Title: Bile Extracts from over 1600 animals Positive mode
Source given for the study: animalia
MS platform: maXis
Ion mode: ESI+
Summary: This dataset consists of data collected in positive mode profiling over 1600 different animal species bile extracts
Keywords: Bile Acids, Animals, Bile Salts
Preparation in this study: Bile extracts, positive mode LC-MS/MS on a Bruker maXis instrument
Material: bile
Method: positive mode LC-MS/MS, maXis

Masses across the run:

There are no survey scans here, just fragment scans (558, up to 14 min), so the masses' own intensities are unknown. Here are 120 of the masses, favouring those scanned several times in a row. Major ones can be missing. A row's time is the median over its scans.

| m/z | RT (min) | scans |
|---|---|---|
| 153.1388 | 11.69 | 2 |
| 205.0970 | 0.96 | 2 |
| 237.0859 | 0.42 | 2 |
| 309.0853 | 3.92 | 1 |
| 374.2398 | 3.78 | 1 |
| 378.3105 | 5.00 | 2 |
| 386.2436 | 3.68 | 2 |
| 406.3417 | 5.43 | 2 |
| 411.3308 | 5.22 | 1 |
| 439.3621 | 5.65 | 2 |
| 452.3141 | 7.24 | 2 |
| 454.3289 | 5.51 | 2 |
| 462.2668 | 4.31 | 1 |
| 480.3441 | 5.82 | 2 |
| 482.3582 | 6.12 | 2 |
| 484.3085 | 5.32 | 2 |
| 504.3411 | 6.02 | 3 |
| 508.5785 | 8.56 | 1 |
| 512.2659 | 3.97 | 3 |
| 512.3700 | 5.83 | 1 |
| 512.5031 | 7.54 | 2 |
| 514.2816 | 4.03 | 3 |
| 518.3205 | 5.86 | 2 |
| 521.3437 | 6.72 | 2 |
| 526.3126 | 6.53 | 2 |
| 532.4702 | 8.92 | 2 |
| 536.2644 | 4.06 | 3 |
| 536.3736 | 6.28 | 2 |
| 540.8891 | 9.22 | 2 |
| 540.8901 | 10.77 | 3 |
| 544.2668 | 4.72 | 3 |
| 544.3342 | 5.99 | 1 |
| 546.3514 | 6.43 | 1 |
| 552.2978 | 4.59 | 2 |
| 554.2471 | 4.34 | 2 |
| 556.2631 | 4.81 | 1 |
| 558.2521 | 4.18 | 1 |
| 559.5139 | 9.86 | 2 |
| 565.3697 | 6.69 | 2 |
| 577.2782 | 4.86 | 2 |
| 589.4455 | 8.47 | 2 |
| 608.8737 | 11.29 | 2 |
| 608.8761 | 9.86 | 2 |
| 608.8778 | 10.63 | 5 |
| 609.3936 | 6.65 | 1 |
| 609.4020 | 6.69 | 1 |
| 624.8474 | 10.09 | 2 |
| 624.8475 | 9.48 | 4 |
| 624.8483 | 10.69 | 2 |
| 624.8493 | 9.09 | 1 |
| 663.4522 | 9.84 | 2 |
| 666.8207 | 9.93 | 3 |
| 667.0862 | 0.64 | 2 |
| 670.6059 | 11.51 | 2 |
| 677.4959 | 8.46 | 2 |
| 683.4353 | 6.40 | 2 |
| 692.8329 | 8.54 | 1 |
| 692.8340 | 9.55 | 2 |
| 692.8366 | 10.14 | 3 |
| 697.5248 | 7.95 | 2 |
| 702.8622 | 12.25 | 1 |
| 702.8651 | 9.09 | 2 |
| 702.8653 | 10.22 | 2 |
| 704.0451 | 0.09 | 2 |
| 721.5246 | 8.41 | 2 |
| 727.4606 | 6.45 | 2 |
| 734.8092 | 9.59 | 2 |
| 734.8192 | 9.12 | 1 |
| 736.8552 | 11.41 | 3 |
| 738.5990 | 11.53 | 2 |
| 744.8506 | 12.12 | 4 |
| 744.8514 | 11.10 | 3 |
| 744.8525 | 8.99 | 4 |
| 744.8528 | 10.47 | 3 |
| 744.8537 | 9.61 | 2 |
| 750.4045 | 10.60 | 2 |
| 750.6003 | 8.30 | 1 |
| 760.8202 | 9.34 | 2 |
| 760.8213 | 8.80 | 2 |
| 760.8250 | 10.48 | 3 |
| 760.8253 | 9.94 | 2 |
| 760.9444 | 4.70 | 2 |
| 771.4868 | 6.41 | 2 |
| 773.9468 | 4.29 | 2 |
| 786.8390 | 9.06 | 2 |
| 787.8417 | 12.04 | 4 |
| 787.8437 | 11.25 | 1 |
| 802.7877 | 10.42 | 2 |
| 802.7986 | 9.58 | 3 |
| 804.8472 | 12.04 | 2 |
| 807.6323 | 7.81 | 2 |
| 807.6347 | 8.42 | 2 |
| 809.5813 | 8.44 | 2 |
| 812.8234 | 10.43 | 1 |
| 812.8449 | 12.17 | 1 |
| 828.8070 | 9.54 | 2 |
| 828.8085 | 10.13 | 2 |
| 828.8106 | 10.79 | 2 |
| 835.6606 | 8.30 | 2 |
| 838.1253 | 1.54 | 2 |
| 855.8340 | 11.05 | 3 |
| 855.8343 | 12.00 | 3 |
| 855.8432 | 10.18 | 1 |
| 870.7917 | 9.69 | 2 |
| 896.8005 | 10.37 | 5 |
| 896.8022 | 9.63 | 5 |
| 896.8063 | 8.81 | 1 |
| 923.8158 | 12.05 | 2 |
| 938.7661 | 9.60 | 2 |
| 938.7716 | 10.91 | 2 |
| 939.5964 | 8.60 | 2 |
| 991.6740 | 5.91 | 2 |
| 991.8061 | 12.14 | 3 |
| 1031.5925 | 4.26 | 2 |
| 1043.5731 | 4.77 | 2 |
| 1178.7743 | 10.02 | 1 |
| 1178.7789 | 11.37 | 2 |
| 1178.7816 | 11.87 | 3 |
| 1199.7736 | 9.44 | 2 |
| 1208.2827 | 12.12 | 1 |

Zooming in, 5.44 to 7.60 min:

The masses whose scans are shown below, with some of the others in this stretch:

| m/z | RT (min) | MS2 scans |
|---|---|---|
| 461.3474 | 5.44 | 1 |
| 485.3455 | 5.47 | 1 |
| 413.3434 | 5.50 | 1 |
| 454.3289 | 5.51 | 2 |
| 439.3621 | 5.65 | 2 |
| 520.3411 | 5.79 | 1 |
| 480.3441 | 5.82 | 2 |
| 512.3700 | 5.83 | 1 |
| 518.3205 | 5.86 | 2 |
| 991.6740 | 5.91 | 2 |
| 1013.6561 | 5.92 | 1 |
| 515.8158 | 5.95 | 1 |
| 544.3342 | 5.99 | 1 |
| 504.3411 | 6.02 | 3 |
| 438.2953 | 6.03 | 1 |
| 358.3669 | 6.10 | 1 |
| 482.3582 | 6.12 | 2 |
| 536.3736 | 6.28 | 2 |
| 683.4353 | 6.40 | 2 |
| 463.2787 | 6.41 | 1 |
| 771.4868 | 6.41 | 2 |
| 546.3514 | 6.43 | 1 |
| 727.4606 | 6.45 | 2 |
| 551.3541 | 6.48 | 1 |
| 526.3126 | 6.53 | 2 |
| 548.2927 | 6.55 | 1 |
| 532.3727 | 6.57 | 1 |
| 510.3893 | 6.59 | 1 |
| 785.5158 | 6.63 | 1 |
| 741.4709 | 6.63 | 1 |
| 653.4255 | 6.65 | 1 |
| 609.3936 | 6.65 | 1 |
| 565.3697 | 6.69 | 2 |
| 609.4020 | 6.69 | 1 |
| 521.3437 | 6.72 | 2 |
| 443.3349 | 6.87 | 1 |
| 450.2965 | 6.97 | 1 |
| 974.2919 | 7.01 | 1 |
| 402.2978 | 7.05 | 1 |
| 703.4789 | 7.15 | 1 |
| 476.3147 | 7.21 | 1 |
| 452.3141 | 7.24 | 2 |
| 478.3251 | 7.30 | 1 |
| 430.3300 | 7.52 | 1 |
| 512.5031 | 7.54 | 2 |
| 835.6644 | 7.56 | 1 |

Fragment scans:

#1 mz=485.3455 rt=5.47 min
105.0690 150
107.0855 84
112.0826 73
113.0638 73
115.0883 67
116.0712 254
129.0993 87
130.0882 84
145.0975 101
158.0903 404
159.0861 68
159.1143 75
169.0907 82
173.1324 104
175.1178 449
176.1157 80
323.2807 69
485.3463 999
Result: Fragments with one fitting formula: 173.1324 C13H17+, 107.0855 C8H11+, 105.0690 C8H9+.

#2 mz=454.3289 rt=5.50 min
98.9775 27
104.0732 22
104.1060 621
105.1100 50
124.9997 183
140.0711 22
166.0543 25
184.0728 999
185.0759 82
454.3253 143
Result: Probably LPC O-14:0, C22H48NO6P, as [M+H]+.
Assigned peaks:
  454.3253 C22H49NO6P+ (precursor)
  184.0728 C5H15NO4P+
  124.9997 C2H6O4P+
  104.1060 C5H14NO+

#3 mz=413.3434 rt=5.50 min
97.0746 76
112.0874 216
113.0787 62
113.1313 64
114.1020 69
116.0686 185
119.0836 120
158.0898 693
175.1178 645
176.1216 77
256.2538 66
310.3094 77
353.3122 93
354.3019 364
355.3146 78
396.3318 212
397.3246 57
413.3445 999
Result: Fragments with one fitting formula: 113.1313 C8H17+, 97.0746 C5H9N2+.

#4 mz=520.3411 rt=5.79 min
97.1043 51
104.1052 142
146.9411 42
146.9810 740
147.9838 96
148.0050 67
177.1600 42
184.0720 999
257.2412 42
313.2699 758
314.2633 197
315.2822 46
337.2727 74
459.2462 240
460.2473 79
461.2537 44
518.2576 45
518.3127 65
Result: Best ion formula, uncertain: C26H51NO7P+. This scan alone may not settle the call.

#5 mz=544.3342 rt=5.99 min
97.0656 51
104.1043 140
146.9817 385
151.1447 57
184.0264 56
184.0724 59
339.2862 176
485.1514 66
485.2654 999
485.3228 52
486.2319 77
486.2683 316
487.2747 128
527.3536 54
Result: Composition C26H52NNaO7P+; not identified further.

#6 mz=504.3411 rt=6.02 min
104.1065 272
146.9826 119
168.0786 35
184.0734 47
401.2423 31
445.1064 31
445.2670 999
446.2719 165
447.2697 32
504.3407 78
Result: Tentatively the lipid LPC O-16:0 (C24H52NO6P, [M+Na]+).
Assigned peaks:
  504.3407 C24H52NNaO6P+ (precursor)
  445.2670 C21H43NaO6P+ loss of C3H9N
  146.9826 C4H4O4P+
  104.1065 C5H14NO+

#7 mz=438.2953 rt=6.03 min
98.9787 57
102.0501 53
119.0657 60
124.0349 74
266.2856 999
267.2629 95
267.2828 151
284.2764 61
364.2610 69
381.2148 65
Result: Composition C21H45NO6P+; not identified further. This scan alone may not settle the call.

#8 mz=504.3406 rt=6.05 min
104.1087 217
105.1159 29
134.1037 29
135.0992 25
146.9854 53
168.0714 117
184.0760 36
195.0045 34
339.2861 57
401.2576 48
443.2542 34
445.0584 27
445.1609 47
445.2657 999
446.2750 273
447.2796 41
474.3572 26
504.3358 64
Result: Tentatively the lipid LPC O-16:0 (C24H52NO6P, [M+Na]+).
Assigned peaks:
  504.3358 C24H52NNaO6P+ (precursor)
  445.2657 C21H43NaO6P+ loss of C3H9N

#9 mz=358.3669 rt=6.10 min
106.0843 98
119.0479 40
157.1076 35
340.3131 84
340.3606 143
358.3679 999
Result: Composition C22H48NO2+; not identified further.

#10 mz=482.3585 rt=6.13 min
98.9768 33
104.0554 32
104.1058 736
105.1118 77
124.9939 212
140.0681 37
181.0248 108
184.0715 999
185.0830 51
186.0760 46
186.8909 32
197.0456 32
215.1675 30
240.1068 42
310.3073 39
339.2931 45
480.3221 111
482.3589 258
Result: Probably LPC O-16:0, C24H52NO6P, as [M+H]+.
Assigned peaks:
  482.3589 C24H53NO6P+ (precursor)
  184.0715 C5H15NO4P+
  181.0248 C5H10O5P+
  104.1058 C5H14NO+

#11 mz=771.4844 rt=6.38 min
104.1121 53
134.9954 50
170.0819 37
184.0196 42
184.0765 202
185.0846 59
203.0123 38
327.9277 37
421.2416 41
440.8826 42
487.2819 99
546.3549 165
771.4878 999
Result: Best ion formula, uncertain: C40H72N2O10P+. This scan alone may not settle the call.

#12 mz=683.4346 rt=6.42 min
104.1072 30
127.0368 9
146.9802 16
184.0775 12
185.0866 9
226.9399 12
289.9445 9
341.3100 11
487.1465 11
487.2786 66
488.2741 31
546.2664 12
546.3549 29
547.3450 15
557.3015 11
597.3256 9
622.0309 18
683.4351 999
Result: Best ion formula, uncertain: C35H64NaO11+. Another ion of the same compound would help confirm this.

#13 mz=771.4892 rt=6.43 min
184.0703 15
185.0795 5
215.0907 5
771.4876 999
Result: Best ion formula, uncertain: C40H72N2O10P+.

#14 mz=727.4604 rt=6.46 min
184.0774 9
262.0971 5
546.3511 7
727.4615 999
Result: Best ion formula, uncertain: C37H68NaO12+. Another ion of the same compound would help confirm this.
Assigned peaks:
  727.4615 C37H68NaO12+ (precursor)
  262.0971 C18H14O2+•

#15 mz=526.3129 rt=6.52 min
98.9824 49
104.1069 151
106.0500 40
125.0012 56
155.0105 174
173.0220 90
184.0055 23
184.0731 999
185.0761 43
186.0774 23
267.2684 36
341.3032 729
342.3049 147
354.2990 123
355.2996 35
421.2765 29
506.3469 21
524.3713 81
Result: Tentatively the lipid LPS 18:0 (C24H48NO9P, [M+H]+).
Assigned peaks:
  354.2990 C21H40NO3+ loss of C3H9O6P
  341.3032 C21H41O3+ loss of C3H8NO6P
  184.0731 C5H15NO4P+
  155.0105 C3H8O5P+
  106.0500 C3H8NO3+
  104.1069 C5H14NO+

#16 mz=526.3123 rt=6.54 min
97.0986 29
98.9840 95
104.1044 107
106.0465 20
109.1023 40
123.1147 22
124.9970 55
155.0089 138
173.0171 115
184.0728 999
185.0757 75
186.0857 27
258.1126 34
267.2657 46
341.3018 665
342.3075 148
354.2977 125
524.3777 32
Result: Tentatively the lipid LPS 18:0 (C24H48NO9P, [M+H]+).
Assigned peaks:
  354.2977 C21H40NO3+ loss of C3H9O6P
  341.3018 C21H41O3+ loss of C3H8NO6P
  267.2657 C18H35O+
  184.0728 C5H15NO4P+
  155.0089 C3H8O5P+
  98.9840 H4O4P+

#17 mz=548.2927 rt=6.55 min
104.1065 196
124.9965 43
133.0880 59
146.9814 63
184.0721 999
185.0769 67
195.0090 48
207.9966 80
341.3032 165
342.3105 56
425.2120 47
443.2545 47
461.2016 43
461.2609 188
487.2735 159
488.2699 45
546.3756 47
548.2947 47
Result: Comes out with scan 15, and the two masses fit one molecule, C24H48NO9P, as [M+H]+ there and [M+Na]+ here. The ion is then C24H48NNaO9P+.
Assigned peaks:
  548.2947 C24H48NNaO9P+ (precursor)
  488.2699 C22H44NNaO7P+ loss of C2H4O2
  461.2609 C21H43NaO7P+ loss of C3H5NO2
  443.2545 C23H40O6P+
  342.3105 C22H41NNa+
  341.3032 C21H41O3+
  207.9966 C3H8NNaO6P+
  146.9814 C2H5NaO4P+
  104.1065 C5H14NO+

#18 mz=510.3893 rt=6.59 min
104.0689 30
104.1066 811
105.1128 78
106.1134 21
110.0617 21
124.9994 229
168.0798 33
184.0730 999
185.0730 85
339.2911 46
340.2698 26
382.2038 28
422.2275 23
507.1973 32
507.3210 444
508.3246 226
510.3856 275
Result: C26H57NO6P+; most likely C26H56NO6P as [M+H]+. No structure assigned. Likely class: Glycerophospholipids. This scan alone may not settle the call.
Assigned peaks:
  510.3856 C26H57NO6P+ (precursor)
  184.0730 C5H15NO4P+
  124.9994 C2H6O4P+
  104.1066 C5H14NO+

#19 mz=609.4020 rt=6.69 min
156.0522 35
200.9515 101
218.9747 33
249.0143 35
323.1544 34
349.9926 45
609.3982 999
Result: Best ion formula, uncertain: C34H57O9+. This scan alone may not settle the call.

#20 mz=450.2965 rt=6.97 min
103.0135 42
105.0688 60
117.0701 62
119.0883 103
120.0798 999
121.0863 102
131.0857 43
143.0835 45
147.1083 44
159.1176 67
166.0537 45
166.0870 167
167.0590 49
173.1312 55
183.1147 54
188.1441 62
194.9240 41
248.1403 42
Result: Tentatively the lipid FA 20:5 amide of phenylalanine (C29H39NO3, [M+H]+).
Assigned peaks:
  173.1312 C13H17+
  131.0857 C10H11+
  121.0863 C5H13O3+
  120.0798 C8H10N+
  117.0701 C9H9+
  105.0688 C8H9+

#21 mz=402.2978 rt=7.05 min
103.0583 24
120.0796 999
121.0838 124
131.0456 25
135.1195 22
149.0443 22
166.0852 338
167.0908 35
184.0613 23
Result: Tentatively the lipid FA 16:1 amide of phenylalanine (C25H39NO3, [M+H]+).
Assigned peaks:
  166.0852 C9H12NO2+
  120.0796 C8H10N+

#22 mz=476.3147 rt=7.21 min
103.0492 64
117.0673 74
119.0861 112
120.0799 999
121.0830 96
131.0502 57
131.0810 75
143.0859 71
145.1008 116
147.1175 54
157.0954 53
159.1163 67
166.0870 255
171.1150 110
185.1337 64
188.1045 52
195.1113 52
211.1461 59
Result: Tentatively the lipid FA 22:6 amide of phenylalanine (C31H41NO3, [M+H]+). This scan alone may not settle the call.
Assigned peaks:
  211.1461 C16H19+
  171.1150 C13H15+
  159.1163 C12H15+
  145.1008 C11H13+
  120.0799 C8H10N+

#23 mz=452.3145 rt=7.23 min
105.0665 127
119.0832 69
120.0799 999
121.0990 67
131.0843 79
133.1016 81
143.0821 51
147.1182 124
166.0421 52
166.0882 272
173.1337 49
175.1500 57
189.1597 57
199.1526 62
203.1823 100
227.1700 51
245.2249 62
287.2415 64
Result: Tentatively the lipid FA 20:4 amide of phenylalanine (C29H41NO3, [M+H]+). This scan alone may not settle the call.
Assigned peaks:
  245.2249 C18H29+
  131.0843 C10H11+
  120.0799 C8H10N+

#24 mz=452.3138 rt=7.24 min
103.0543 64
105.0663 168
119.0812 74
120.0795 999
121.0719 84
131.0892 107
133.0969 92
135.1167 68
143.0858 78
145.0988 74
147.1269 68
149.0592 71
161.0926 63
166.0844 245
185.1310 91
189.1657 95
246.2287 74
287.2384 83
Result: Tentatively the lipid FA 20:4 amide of phenylalanine (C29H41NO3, [M+H]+). This scan alone may not settle the call.
Assigned peaks:
  185.1310 C14H17+
  149.0592 C9H9O2+
  143.0858 C11H11+
  135.1167 C10H15+
  120.0795 C8H10N+
  103.0543 C8H7+

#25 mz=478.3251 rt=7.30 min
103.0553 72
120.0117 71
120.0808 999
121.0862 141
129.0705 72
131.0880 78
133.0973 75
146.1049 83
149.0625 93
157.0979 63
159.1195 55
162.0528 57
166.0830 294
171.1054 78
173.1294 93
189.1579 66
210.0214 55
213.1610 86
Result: Best ion formula, uncertain: C26H44N3O5+.
Possible structures for C26H40N2O5 [M+NH4]+ (probability):
  CCCCC=CCCCCCCCC(=O)NC(CO)C(=O)NC(Cc1ccccc1)C(=O)O (in silico): 11%
  something else: 89%
Assigned peaks:
  189.1579 C9H21N2O2+
  133.0973 C5H13N2O2+
  120.0808 C8H10N+

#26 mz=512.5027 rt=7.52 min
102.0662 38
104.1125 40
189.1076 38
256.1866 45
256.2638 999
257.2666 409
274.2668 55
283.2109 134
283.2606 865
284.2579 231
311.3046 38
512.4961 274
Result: Composition C32H66NO3+; not identified further. This scan alone may not settle the call.

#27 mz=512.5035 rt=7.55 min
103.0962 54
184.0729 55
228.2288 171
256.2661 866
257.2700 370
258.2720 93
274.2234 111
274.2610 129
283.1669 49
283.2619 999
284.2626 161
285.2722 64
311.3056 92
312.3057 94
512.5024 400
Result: Composition C32H66NO3+; not identified further. This scan alone may not settle the call.

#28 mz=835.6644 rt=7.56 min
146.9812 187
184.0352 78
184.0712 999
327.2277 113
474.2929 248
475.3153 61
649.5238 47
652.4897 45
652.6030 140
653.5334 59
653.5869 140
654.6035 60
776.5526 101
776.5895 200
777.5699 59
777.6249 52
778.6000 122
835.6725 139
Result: Best ion formula, uncertain: C49H92N2O6P+.

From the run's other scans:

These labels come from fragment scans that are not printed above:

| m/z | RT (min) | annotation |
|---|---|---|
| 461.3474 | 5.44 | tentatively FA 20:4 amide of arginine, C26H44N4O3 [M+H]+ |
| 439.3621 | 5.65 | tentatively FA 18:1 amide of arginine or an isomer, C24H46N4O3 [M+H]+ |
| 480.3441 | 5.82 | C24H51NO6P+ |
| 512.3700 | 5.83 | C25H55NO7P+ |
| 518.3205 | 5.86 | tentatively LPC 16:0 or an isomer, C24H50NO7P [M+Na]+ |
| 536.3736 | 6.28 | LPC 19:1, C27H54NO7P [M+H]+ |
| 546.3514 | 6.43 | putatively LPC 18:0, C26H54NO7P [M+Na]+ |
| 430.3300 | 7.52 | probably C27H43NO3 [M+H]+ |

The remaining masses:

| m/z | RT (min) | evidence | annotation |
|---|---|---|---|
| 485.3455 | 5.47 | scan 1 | no label |
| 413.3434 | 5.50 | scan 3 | no label |
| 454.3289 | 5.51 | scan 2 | likely LPC O-14:0, C22H48NO6P [M+H]+ |
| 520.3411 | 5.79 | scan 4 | tentatively C26H51NO7P+ |
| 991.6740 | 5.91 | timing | probably [2M+H]+ of the molecule that gives 518.3205 (tentatively LPC 16:0 or an isomer) |
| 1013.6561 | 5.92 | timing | probably [2M+Na]+ of the molecule that gives 518.3205 (tentatively LPC 16:0 or an isomer) |
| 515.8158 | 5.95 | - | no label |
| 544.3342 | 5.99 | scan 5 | probably C26H52NNaO7P+ |
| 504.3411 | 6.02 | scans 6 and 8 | tentatively LPC O-16:0, C24H52NO6P [M+Na]+ |
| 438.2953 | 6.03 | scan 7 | probably C21H45NO6P+ |
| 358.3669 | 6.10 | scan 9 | probably C22H48NO2+ |
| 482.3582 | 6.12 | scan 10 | likely LPC O-16:0, C24H52NO6P [M+H]+ |
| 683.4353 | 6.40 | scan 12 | tentatively C35H64NaO11+ |
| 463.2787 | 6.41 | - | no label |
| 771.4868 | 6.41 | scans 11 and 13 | tentatively C40H72N2O10P+ |
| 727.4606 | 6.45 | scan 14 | tentatively C37H68NaO12+ |
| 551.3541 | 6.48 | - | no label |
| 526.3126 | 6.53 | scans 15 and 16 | tentatively LPS 18:0, C24H48NO9P [M+H]+ |
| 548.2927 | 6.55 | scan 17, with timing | probably [M+Na]+ of the molecule that gives 526.3126 (tentatively LPS 18:0) |
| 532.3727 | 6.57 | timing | probably [M+Na]+ of the molecule that gives 510.3893 (C26H56NO6P) |
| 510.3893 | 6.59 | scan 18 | probably C26H56NO6P [M+H]+ |
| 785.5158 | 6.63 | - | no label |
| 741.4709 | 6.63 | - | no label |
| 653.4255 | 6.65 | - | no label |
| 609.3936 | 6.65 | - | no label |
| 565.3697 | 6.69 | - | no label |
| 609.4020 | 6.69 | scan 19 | tentatively C34H57O9+ |
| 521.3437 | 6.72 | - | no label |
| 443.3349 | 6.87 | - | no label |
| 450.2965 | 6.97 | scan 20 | tentatively FA 20:5 amide of phenylalanine, C29H39NO3 [M+H]+ |
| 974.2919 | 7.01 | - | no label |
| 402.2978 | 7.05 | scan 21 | tentatively FA 16:1 amide of phenylalanine, C25H39NO3 [M+H]+ |
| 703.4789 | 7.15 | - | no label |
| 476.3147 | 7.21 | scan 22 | tentatively FA 22:6 amide of phenylalanine, C31H41NO3 [M+H]+ |
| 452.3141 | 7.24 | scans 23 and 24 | tentatively FA 20:4 amide of phenylalanine, C29H41NO3 [M+H]+ |
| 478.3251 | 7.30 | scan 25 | tentatively C26H44N3O5+ |
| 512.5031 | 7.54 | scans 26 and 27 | probably C32H66NO3+ |
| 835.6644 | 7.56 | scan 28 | tentatively C49H92N2O6P+ |

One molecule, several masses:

- At 5.86 min, 3 masses probably come from one molecule, tentatively LPC 16:0 or an isomer (C24H50NO7P): 518.3205 [M+Na]+, 991.6740 [2M+H]+ and 1013.6561 [2M+Na]+.
- At 6.53 min, 2 masses probably come from one molecule, tentatively LPS 18:0 (C24H48NO9P): 526.3126 [M+H]+ and 548.2927 [M+Na]+.
- At 6.59 min, 2 masses probably come from one molecule, C26H56NO6P: 510.3893 [M+H]+ and 532.3727 [M+Na]+.